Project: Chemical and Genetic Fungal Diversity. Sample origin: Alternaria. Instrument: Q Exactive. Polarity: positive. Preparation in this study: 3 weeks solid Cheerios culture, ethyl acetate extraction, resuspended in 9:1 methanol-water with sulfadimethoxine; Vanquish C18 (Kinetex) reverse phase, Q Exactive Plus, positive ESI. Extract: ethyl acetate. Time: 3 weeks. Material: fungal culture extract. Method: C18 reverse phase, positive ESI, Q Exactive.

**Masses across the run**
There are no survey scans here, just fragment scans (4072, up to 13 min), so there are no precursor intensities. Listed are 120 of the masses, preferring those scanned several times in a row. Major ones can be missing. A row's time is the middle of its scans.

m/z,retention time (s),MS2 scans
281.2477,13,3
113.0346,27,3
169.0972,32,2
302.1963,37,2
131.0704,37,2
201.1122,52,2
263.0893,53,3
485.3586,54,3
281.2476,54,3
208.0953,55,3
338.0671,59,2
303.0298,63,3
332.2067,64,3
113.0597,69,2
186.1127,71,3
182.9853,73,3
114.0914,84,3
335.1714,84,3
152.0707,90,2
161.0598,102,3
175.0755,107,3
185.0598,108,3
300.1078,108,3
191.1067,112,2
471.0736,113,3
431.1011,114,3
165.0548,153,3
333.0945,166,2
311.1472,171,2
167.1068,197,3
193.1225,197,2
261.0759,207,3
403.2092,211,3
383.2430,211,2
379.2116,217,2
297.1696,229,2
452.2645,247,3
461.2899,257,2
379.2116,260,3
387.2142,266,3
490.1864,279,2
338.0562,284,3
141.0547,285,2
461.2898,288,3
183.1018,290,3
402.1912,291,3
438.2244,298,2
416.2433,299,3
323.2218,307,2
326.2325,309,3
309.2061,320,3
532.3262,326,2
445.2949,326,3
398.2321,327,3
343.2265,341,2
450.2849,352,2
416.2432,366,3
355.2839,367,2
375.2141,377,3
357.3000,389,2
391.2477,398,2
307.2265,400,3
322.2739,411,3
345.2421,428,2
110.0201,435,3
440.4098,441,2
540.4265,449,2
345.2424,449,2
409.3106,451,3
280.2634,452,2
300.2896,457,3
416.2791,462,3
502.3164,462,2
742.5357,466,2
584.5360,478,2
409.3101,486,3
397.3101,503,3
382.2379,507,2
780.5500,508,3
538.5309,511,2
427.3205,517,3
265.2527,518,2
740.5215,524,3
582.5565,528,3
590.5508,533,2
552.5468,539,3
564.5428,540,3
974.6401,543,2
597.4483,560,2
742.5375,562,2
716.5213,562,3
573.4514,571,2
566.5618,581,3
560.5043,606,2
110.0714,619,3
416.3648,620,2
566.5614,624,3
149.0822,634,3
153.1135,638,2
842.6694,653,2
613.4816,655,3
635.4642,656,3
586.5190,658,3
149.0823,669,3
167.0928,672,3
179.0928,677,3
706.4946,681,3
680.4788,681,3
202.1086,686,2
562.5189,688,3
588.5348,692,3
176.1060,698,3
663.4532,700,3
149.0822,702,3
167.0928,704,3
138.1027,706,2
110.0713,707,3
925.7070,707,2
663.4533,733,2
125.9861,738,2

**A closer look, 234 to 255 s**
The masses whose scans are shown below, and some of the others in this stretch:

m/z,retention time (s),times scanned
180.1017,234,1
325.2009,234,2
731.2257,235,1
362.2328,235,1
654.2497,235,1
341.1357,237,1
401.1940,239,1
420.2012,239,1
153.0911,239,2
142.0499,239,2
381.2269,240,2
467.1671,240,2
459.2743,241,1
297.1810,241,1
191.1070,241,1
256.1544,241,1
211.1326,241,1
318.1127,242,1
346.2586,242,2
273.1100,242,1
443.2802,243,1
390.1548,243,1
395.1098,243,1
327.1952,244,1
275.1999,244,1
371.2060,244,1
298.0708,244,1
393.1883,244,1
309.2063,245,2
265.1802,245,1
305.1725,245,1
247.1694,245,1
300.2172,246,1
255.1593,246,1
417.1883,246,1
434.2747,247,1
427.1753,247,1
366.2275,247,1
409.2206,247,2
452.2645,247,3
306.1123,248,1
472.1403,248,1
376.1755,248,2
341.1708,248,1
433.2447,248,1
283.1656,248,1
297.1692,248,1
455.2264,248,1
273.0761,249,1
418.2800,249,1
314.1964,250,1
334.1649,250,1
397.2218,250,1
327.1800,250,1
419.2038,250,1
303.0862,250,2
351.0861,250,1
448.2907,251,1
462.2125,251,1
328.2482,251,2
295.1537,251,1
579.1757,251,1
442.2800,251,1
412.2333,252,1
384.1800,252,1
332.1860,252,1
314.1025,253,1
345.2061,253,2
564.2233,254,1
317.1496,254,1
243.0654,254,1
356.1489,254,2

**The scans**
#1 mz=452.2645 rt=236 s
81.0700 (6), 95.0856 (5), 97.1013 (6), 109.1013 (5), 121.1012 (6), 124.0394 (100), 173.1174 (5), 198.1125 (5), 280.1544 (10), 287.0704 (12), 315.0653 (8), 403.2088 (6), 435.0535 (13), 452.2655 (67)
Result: Best ion formula, uncertain: C24H38NO7+. This ion alone may not settle the call. Confidence 0.64.
Assigned peaks:
m/z 81.0700 C6H9+
m/z 95.0856 C7H11+
m/z 97.1013 C7H13+
m/z 109.1013 C8H13+
m/z 124.0394 C6H6NO2+
m/z 173.1174 C9H17O3+
m/z 198.1125 C10H16NO3+
m/z 280.1544 C15H22NO4+
m/z 452.2655 C24H38NO7+ precursor

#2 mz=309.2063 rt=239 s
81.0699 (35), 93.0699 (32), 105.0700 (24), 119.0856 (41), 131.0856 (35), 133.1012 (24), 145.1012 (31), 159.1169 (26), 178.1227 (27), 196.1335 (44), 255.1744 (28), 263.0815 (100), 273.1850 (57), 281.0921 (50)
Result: Ion formula C18H29O4+; adduct and structure open. Confidence 0.97.
Assigned peaks:
m/z 81.0699 C6H9+
m/z 93.0699 C7H9+
m/z 105.0700 C8H9+
m/z 119.0856 C9H11+
m/z 131.0856 C10H11+
m/z 133.1012 C10H13+
m/z 145.1012 C11H13+
m/z 159.1169 C12H15+
m/z 255.1744 C18H23O+ loss of 3 H2O
m/z 273.1850 C18H25O2+ loss of 2 H2O

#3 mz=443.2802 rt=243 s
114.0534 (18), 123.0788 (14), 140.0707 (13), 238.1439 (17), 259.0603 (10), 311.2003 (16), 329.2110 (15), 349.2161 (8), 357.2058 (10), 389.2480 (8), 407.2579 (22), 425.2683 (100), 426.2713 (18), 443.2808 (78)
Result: Best ion formula, uncertain: C27H39O5+. This scan alone may not settle the call. Confidence 0.89.
Assigned peaks:
m/z 259.0603 C14H11O5+
m/z 311.2003 C21H27O2+
m/z 329.2110 C21H29O3+
m/z 349.2161 C24H29O2+
m/z 357.2058 C22H29O4+ loss of C5H10O
m/z 389.2480 C27H33O2+ loss of 3 H2O
m/z 407.2579 C27H35O3+ loss of 2 H2O
m/z 425.2683 C27H37O4+ loss of H2O
m/z 443.2808 C27H39O5+ precursor

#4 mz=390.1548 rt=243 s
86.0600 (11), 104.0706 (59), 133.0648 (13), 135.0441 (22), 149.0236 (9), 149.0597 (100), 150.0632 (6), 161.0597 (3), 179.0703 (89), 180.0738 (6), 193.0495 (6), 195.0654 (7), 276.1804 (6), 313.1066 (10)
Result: Ion formula C20H24NO7+; adduct and structure open. Confidence 1.00.
Assigned peaks:
m/z 133.0648 C9H9O+
m/z 135.0441 C8H7O2+
m/z 149.0236 C8H5O3+
m/z 149.0597 C9H9O2+
m/z 179.0703 C10H11O3+
m/z 193.0495 C10H9O4+
m/z 195.0654 C10H11O4+
m/z 313.1066 C18H17O5+ loss of C2H7NO2

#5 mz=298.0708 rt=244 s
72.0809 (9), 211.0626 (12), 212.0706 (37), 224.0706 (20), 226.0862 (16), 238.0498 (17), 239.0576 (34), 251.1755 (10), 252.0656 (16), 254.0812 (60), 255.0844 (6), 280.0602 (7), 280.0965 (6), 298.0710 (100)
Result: Ion C16H12NO5+, likely [M+H]+ of C16H11NO5; structure open. Confidence 0.72.
Assigned peaks:
m/z 211.0626 C13H9NO2+•
m/z 212.0706 C13H10NO2+ loss of C3H2O3
m/z 224.0706 C14H10NO2+ loss of C2H2O3
m/z 226.0862 C14H12NO2+ loss of C2O3
m/z 238.0498 C14H8NO3+ loss of C2H4O2
m/z 239.0576 C14H9NO3+•
m/z 252.0656 C15H10NO3+ loss of CH2O2
m/z 254.0812 C15H12NO3+ loss of CO2
m/z 280.0602 C16H10NO4+ loss of H2O
m/z 298.0710 C16H12NO5+ precursor

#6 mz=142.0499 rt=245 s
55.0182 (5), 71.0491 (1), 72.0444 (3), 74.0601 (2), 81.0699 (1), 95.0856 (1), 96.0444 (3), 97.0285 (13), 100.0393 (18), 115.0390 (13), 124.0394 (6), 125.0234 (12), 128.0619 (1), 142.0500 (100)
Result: Ion C6H8NO3+, likely [M+H]+ of C6H7NO3; structure open. Confidence 0.86.
Chance of each structure for C6H7NO3 [M+H]+:
0.06 azepane-2,4,5-trione, O=C1CC(=O)C(=O)CCN1
0.04 4-acetyl-3-hydroxy-1,2-dihydropyrrol-5-one, CC(=O)C1=C(O)CNC1=O
0.03 4-hydroxy-6-oxo-2,3-dihydro-1H-pyridine-5-carbaldehyde, O=CC1=C(O)CCNC1=O
0.03 3-acetyl-4-hydroxy-1,2-dihydropyrrol-5-one, CC(=O)C1=C(O)C(=O)NC1
0.84 none of these
Assigned peaks:
m/z 55.0182 C3H3O+ loss of C3H5NO2
m/z 71.0491 C4H7O+ loss of C2HNO2
m/z 72.0444 C3H6NO+ loss of C3H2O2
m/z 96.0444 C5H6NO+ loss of CH2O2
m/z 97.0285 C5H5O2+ loss of CH3NO
m/z 100.0393 C4H6NO2+ loss of C2H2O
m/z 115.0390 C5H7O3+ loss of HCN
m/z 124.0394 C6H6NO2+ loss of H2O
m/z 125.0234 C6H5O3+ loss of NH3
m/z 142.0500 C6H8NO3+ precursor

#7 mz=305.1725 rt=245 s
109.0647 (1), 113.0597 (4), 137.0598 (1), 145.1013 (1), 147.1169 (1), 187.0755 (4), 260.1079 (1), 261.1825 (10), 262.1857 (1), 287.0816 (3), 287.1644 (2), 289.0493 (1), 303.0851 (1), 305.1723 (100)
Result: Ion C16H26NaO4+, likely [M+Na]+ of C16H26O4; structure open. Confidence 0.91.
Assigned peaks:
m/z 109.0647 C7H9O+
m/z 113.0597 C6H9O2+
m/z 137.0598 C8H9O2+
m/z 145.1013 C11H13+
m/z 147.1169 C11H15+
m/z 261.1825 C15H26NaO2+ loss of CO2
m/z 305.1723 C16H26NaO4+ precursor

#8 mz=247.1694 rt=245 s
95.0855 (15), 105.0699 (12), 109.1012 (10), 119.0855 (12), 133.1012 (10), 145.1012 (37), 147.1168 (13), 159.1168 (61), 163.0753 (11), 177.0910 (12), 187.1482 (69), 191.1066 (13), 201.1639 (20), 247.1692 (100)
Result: Ion formula C16H23O2+; adduct and structure open. Confidence 1.00.
Assigned peaks:
m/z 95.0855 C7H11+
m/z 105.0699 C8H9+
m/z 109.1012 C8H13+
m/z 119.0855 C9H11+
m/z 133.1012 C10H13+
m/z 145.1012 C11H13+
m/z 147.1168 C11H15+
m/z 159.1168 C12H15+ loss of C4H8O2
m/z 163.0753 C10H11O2+ loss of C6H12
m/z 177.0910 C11H13O2+ loss of C5H10
m/z 187.1482 C14H19+ loss of C2H4O2
m/z 191.1066 C12H15O2+ loss of C4H8
m/z 201.1639 C15H21+ loss of CH2O2
m/z 247.1692 C16H23O2+ precursor

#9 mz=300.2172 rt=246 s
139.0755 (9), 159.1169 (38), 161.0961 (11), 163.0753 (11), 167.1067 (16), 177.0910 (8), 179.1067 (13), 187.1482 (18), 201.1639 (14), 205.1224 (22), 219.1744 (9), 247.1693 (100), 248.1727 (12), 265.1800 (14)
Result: Elutes with scan 7, and together they fit one molecule, C16H26O4, as [M+Na]+ there and [M+NH4]+ here. The ion is then C16H30NO4+.
Chance of each structure for C16H26O4 [M+NH4]+:
0.11 CC12CCC3C(C)(C)C(O)CC(O)C3(C)C1CC(=O)O2
0.06 CC12CC(O)C3C(C)(C)C(O)CCC3(C)C1CC(=O)O2
0.83 none of these
Assigned peaks:
m/z 139.0755 C8H11O2+
m/z 159.1169 C12H15+
m/z 161.0961 C11H13O+
m/z 163.0753 C10H11O2+
m/z 167.1067 C10H15O2+
m/z 187.1482 C14H19+
m/z 201.1639 C15H21+
m/z 205.1224 C13H17O2+
m/z 219.1744 C15H23O+
m/z 247.1693 C16H23O2+ loss of 2 H2O + NH3
m/z 265.1800 C16H25O3+ loss of H2O + NH3

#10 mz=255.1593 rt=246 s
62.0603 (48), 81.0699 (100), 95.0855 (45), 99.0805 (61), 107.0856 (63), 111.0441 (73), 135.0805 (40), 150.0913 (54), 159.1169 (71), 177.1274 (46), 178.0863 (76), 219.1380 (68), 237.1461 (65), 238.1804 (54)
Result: Ion formula C14H23O4+; adduct and structure open. Confidence 0.90.
Assigned peaks:
m/z 81.0699 C6H9+
m/z 95.0855 C7H11+
m/z 99.0805 C6H11O+
m/z 107.0856 C8H11+
m/z 111.0441 C6H7O2+
m/z 135.0805 C9H11O+
m/z 159.1169 C12H15+
m/z 177.1274 C12H17O+ loss of C2H6O3
m/z 219.1380 C14H19O2+ loss of 2 H2O

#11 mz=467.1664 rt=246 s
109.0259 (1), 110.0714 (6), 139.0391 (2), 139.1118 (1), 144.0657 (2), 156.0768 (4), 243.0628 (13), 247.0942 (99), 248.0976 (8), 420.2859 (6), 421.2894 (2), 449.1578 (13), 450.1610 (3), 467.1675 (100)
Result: Ion C24H28NaO8+, likely [M+Na]+ of C24H28O8; structure open. Confidence 0.97.
Assigned peaks:
m/z 243.0628 C12H12NaO4+
m/z 247.0942 C12H16NaO4+
m/z 449.1578 C24H26NaO7+ loss of H2O
m/z 467.1675 C24H28NaO8+ precursor

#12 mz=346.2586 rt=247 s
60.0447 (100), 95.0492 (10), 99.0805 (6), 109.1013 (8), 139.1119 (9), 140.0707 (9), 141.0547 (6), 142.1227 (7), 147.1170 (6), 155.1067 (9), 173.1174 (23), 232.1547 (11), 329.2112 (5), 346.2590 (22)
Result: Best ion formula, uncertain: C18H36NO5+. This ion alone may not settle the call. Confidence 0.85.
Assigned peaks:
m/z 60.0447 C2H6NO+
m/z 95.0492 C6H7O+
m/z 99.0805 C6H11O+
m/z 109.1013 C8H13+
m/z 139.1119 C9H15O+
m/z 140.0707 C7H10NO2+
m/z 141.0547 C7H9O3+
m/z 142.1227 C8H16NO+
m/z 147.1170 C11H15+
m/z 155.1067 C9H15O2+
m/z 173.1174 C9H17O3+
m/z 232.1547 C11H22NO4+
m/z 346.2590 C18H36NO5+ precursor

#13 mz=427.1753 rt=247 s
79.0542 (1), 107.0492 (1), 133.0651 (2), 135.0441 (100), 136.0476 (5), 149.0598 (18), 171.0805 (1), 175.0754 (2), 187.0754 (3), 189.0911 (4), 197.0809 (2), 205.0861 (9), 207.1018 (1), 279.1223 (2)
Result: Best ion formula, uncertain: C24H27O7+. Confidence 0.66.
Assigned peaks:
m/z 135.0441 C8H7O2+
m/z 149.0598 C9H9O2+
m/z 205.0861 C12H13O3+

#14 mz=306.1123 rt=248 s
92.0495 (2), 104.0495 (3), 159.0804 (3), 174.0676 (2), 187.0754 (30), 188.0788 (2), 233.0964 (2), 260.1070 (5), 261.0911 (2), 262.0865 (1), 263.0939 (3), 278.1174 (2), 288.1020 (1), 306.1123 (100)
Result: Best ion formula, uncertain: C19H16NO3+. Confidence 0.79.
Assigned peaks:
m/z 92.0495 C6H6N+
m/z 104.0495 C7H6N+
m/z 159.0804 C11H11O+
m/z 187.0754 C12H11O2+
m/z 233.0964 C17H13O+ loss of C2H3NO2
m/z 260.1070 C18H14NO+ loss of CH2O2
m/z 261.0911 C18H13O2+ loss of CH3NO
m/z 263.0939 C17H13NO2+•
m/z 278.1174 C18H16NO2+ loss of CO
m/z 288.1020 C19H14NO2+ loss of H2O
m/z 306.1123 C19H16NO3+ precursor

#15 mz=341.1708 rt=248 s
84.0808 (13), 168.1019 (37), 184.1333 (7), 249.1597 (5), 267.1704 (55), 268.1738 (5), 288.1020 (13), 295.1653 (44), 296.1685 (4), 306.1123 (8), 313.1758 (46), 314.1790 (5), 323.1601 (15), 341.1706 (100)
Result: Ion C16H25N2O6+, likely [M+H]+ of C16H24N2O6; structure open. Confidence 0.86.
Assigned peaks:
m/z 84.0808 C5H10N+
m/z 168.1019 C9H14NO2+
m/z 184.1333 C10H18NO2+
m/z 249.1597 C14H21N2O2+ loss of C2H4O4
m/z 267.1704 C14H23N2O3+ loss of C2H2O3
m/z 295.1653 C15H23N2O4+ loss of CH2O2
m/z 313.1758 C15H25N2O5+ loss of CO
m/z 323.1601 C16H23N2O5+ loss of H2O
m/z 341.1706 C16H25N2O6+ precursor

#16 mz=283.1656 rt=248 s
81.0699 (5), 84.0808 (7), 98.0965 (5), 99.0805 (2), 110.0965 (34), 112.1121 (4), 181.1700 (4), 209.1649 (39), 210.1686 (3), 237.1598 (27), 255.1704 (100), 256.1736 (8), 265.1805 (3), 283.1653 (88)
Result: Ion C14H23N2O4+, likely [M+H]+ of C14H22N2O4; structure open. Confidence 0.86.
Assigned peaks:
m/z 81.0699 C6H9+
m/z 84.0808 C5H10N+
m/z 98.0965 C6H12N+
m/z 110.0965 C7H12N+
m/z 112.1121 C7H14N+
m/z 209.1649 C12H21N2O+ loss of C2H2O3
m/z 237.1598 C13H21N2O2+ loss of CH2O2
m/z 255.1704 C13H23N2O3+ loss of CO
m/z 283.1653 C14H23N2O4+ precursor

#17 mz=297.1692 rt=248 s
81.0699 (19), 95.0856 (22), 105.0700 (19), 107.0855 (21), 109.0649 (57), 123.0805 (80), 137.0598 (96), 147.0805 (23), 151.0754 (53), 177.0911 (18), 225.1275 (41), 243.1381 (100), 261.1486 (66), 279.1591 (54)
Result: Ion formula C16H25O5+; adduct and structure open. Confidence 1.00.
Assigned peaks:
m/z 81.0699 C6H9+
m/z 95.0856 C7H11+
m/z 105.0700 C8H9+
m/z 107.0855 C8H11+
m/z 109.0649 C7H9O+
m/z 123.0805 C8H11O+
m/z 137.0598 C8H9O2+
m/z 147.0805 C10H11O+
m/z 151.0754 C9H11O2+
m/z 177.0911 C11H13O2+
m/z 225.1275 C16H17O+
m/z 243.1381 C16H19O2+ loss of 3 H2O
m/z 261.1486 C16H21O3+ loss of 2 H2O
m/z 279.1591 C16H23O4+ loss of H2O

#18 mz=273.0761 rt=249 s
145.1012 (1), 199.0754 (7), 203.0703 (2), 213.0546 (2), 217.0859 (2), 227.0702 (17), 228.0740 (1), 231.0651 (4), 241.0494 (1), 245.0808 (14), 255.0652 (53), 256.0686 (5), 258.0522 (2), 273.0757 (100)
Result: Ion C15H13O5+, likely [M+H]+ of C15H12O5; structure open. Confidence 0.92.
Chance of each structure for C15H12O5 [M+H]+:
0.05 Toralactone, COc1cc(O)c2c(O)c3c(=O)oc(C)cc3cc2c1
0.04 CC1=Cc2cc3c(c(O)c2C(C)O1)C(=O)C=C(O)C3=O
0.03 alternariol monomethyl ether, COc1cc(O)c2c(=O)oc3cc(O)cc(C)c3c2c1
0.88 none of these
Assigned peaks:
m/z 199.0754 C13H11O2+ loss of C2H2O3
m/z 203.0703 C12H11O3+ loss of C3H2O2
m/z 217.0859 C13H13O3+ loss of C2O2
m/z 227.0702 C14H11O3+ loss of CH2O2
m/z 231.0651 C13H11O4+ loss of C2H2O
m/z 245.0808 C14H13O4+ loss of CO
m/z 255.0652 C15H11O4+ loss of H2O
m/z 273.0757 C15H13O5+ precursor

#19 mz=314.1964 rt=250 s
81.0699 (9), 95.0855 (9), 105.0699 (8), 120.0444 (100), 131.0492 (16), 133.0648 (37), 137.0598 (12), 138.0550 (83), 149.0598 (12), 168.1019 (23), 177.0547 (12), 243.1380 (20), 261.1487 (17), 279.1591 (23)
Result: Best ion formula, uncertain: C16H28NO5+. Confidence 0.86.
Assigned peaks:
m/z 81.0699 C6H9+
m/z 95.0855 C7H11+
m/z 105.0699 C8H9+
m/z 120.0444 C7H6NO+
m/z 131.0492 C9H7O+
m/z 133.0648 C9H9O+
m/z 137.0598 C8H9O2+
m/z 138.0550 C7H8NO2+
m/z 149.0598 C9H9O2+
m/z 168.1019 C9H14NO2+
m/z 243.1380 C16H19O2+
m/z 261.1487 C16H21O3+ loss of 2 H2O + NH3
m/z 279.1591 C16H23O4+ loss of H2O + NH3

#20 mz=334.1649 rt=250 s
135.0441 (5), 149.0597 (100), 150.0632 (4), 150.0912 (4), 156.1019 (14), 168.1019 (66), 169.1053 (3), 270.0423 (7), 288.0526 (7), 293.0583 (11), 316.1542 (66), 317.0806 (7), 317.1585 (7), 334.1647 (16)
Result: Ion formula C18H24NO5+; adduct and structure open. Confidence 0.96.
Assigned peaks:
m/z 135.0441 C8H7O2+
m/z 149.0597 C9H9O2+
m/z 156.1019 C8H14NO2+
m/z 168.1019 C9H14NO2+
m/z 316.1542 C18H22NO4+ loss of H2O
m/z 334.1647 C18H24NO5+ precursor

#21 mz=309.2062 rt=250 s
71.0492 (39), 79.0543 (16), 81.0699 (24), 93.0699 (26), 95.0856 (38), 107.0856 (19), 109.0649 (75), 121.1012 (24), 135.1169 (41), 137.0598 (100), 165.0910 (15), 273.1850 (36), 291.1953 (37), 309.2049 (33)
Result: Ion formula C18H29O4+; adduct and structure open. Confidence 0.99.
Assigned peaks:
m/z 71.0492 C4H7O+
m/z 79.0543 C6H7+
m/z 81.0699 C6H9+
m/z 93.0699 C7H9+
m/z 95.0856 C7H11+
m/z 107.0856 C8H11+
m/z 109.0649 C7H9O+
m/z 135.1169 C10H15+
m/z 137.0598 C8H9O2+
m/z 165.0910 C10H13O2+
m/z 273.1850 C18H25O2+ loss of 2 H2O
m/z 291.1953 C18H27O3+ loss of H2O
m/z 309.2049 C18H29O4+ precursor

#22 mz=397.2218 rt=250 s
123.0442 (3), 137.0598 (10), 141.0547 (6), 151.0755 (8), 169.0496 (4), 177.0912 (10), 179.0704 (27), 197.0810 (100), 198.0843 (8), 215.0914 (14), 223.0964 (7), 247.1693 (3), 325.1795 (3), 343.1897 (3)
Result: Best ion formula, uncertain: C21H33O7+. Confidence 0.89.
Assigned peaks:
m/z 137.0598 C8H9O2+
m/z 141.0547 C7H9O3+
m/z 151.0755 C9H11O2+
m/z 169.0496 C8H9O4+
m/z 177.0912 C11H13O2+
m/z 179.0704 C10H11O3+
m/z 197.0810 C10H13O4+
m/z 215.0914 C10H15O5+
m/z 223.0964 C12H15O4+

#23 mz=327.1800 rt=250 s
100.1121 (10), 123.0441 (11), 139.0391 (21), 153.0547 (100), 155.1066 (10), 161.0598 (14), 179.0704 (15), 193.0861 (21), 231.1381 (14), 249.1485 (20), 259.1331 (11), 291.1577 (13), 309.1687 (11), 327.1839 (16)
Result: Ion formula C17H27O6+; adduct and structure open. Confidence 0.99.
Assigned peaks:
m/z 123.0441 C7H7O2+
m/z 139.0391 C7H7O3+
m/z 153.0547 C8H9O3+
m/z 155.1066 C9H15O2+
m/z 161.0598 C10H9O2+
m/z 179.0704 C10H11O3+
m/z 193.0861 C11H13O3+
m/z 231.1381 C15H19O2+
m/z 249.1485 C15H21O3+ loss of C2H6O3
m/z 259.1331 C16H19O3+
m/z 327.1839 C17H27O6+ precursor

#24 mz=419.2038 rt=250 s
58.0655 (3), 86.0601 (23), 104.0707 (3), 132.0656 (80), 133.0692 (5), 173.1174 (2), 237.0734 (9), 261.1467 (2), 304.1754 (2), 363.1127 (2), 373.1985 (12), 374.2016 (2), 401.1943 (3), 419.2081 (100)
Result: Neutral losses: CH2O2 to 373.1985. Low-mass fragments fit 132.0656 C5H10NO3+, 86.0601 C4H8NO+.

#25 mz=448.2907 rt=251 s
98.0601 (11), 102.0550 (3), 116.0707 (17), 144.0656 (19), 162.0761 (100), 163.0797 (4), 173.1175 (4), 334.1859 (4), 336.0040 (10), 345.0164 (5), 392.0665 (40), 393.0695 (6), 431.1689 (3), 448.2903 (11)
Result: Low-mass fragments fit 162.0761 C6H12NO4+, 144.0656 C6H10NO3+, 116.0707 C5H10NO2+, 98.0601 C5H8NO+.

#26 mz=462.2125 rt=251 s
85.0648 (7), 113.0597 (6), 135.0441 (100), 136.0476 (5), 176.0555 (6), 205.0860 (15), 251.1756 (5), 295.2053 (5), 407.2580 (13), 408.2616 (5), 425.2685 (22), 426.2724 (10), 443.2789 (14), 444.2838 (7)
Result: Best ion formula, uncertain: C24H32NO8+. Confidence 0.68.
Assigned peaks:
m/z 85.0648 C5H9O+
m/z 113.0597 C6H9O2+
m/z 135.0441 C8H7O2+
m/z 176.0555 C6H10NO5+
m/z 205.0860 C12H13O3+
m/z 295.2053 C21H27O+

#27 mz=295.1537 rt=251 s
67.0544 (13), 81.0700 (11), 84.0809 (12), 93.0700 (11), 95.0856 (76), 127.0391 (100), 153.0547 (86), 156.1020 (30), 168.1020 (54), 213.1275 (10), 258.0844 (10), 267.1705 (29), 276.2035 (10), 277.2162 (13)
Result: Low-mass fragments fit 156.1020 C8H14NO2+, 153.0547 C8H9O3+, 127.0391 C6H7O3+, 95.0856 C7H11+, 93.0700 C7H9+, 84.0809 C5H10N+, 81.0700 C6H9+, 67.0544 C5H7+.

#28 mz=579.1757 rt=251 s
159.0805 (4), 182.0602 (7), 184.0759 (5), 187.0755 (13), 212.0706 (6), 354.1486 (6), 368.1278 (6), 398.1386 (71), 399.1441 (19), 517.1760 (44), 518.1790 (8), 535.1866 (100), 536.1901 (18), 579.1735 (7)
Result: Tentative formulas, best first: C33H27N2O8+ 0.08. Neutral losses: CO2 to 535.1866.

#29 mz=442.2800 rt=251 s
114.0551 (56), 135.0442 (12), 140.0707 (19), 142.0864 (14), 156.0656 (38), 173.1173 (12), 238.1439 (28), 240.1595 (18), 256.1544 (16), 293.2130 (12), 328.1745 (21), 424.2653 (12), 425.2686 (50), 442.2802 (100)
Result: Best ion formula, uncertain: C23H40NO7+. Confidence 0.77.
Assigned peaks:
m/z 114.0551 C5H8NO2+
m/z 135.0442 C8H7O2+
m/z 140.0707 C7H10NO2+
m/z 142.0864 C7H12NO2+
m/z 156.0656 C7H10NO3+
m/z 173.1173 C9H17O3+
m/z 238.1439 C13H20NO3+
m/z 240.1595 C13H22NO3+
m/z 256.1544 C13H22NO4+
m/z 293.2130 C21H27N+•
m/z 328.1745 C16H26NO6+
m/z 442.2802 C23H40NO7+ precursor

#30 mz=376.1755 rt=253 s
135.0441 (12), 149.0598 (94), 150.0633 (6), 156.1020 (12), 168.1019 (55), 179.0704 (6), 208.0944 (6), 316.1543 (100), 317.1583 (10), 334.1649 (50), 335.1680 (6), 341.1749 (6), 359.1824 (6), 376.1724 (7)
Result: Ion formula C20H26NO6+; adduct and structure open. Confidence 0.99.
Assigned peaks:
m/z 135.0441 C8H7O2+
m/z 149.0598 C9H9O2+
m/z 156.1020 C8H14NO2+
m/z 168.1019 C9H14NO2+
m/z 179.0704 C10H11O3+
m/z 316.1543 C18H22NO4+ loss of C2H4O2
m/z 334.1649 C18H24NO5+ loss of C2H2O
m/z 376.1724 C20H26NO6+ precursor

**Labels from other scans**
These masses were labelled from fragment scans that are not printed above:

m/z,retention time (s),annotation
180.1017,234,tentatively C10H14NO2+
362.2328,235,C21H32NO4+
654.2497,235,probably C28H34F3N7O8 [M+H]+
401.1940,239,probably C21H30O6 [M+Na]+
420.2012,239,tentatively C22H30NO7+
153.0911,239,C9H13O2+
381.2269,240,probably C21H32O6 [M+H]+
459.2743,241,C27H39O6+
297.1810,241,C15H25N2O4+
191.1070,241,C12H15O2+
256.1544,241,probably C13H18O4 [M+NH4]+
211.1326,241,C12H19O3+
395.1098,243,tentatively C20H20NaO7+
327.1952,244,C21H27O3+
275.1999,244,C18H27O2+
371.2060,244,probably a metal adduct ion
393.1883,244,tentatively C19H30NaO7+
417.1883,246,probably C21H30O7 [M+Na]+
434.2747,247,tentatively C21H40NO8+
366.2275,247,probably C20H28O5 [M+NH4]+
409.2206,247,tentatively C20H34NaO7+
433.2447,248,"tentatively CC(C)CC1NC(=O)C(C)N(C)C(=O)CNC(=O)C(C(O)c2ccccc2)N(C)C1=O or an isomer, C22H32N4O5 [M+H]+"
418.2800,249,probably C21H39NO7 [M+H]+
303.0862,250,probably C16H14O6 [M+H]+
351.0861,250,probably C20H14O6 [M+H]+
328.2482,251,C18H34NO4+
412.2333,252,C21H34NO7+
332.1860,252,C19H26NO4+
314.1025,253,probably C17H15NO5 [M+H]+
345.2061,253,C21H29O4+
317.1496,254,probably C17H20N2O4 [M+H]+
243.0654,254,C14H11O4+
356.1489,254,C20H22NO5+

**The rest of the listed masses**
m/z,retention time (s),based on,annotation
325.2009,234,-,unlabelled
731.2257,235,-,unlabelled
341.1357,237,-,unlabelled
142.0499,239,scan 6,probably C6H7NO3 [M+H]+
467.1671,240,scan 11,probably C24H28O8 [M+Na]+
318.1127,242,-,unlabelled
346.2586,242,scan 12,tentatively C18H36NO5+
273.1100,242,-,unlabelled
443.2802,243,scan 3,tentatively C27H39O5+
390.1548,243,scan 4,C20H24NO7+
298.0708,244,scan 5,probably C16H11NO5 [M+H]+
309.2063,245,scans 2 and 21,C18H29O4+
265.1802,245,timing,probably [M+H-H2O]+ of the molecule that gives 300.2172 (C16H26O4)
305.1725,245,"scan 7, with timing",probably [M+Na]+ of the molecule that gives 300.2172 (C16H26O4)
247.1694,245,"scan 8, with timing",probably [M+H-2H2O]+ of the molecule that gives 300.2172 (C16H26O4)
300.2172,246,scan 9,probably C16H26O4 [M+NH4]+
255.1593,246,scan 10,C14H23O4+
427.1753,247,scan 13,tentatively C24H27O7+
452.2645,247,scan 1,tentatively C24H38NO7+
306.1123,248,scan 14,tentatively C19H16NO3+
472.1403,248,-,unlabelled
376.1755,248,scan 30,C20H26NO6+
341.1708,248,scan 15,probably C16H24N2O6 [M+H]+
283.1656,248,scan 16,probably C14H22N2O4 [M+H]+
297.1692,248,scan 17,C16H25O5+
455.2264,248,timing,probably [M+Na]+ of the molecule that gives 433.2447 (C22H32N4O5)
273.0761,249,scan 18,probably C15H12O5 [M+H]+
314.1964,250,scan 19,tentatively C16H28NO5+
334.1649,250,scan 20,C18H24NO5+
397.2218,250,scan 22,tentatively C21H33O7+
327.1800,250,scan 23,C17H27O6+
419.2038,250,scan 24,unlabelled
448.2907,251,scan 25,unlabelled
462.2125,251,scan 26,tentatively C24H32NO8+
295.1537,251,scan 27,unlabelled
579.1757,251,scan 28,unlabelled
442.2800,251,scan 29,tentatively C23H40NO7+
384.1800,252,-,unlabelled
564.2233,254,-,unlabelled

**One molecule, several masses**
- At 246 s, 4 masses probably come from one molecule, C16H26O4: 300.2172 [M+NH4]+, 305.1725 [M+Na]+, 265.1802 [M+H-H2O]+ and 247.1694 [M+H-2H2O]+.
- At 248 s, 2 masses probably come from one molecule, tentatively CC(C)CC1NC(=O)C(C)N(C)C(=O)CNC(=O)C(C(O)c2ccccc2)N(C)C1=O or an isomer (C22H32N4O5): 433.2447 [M+H]+ and 455.2264 [M+Na]+.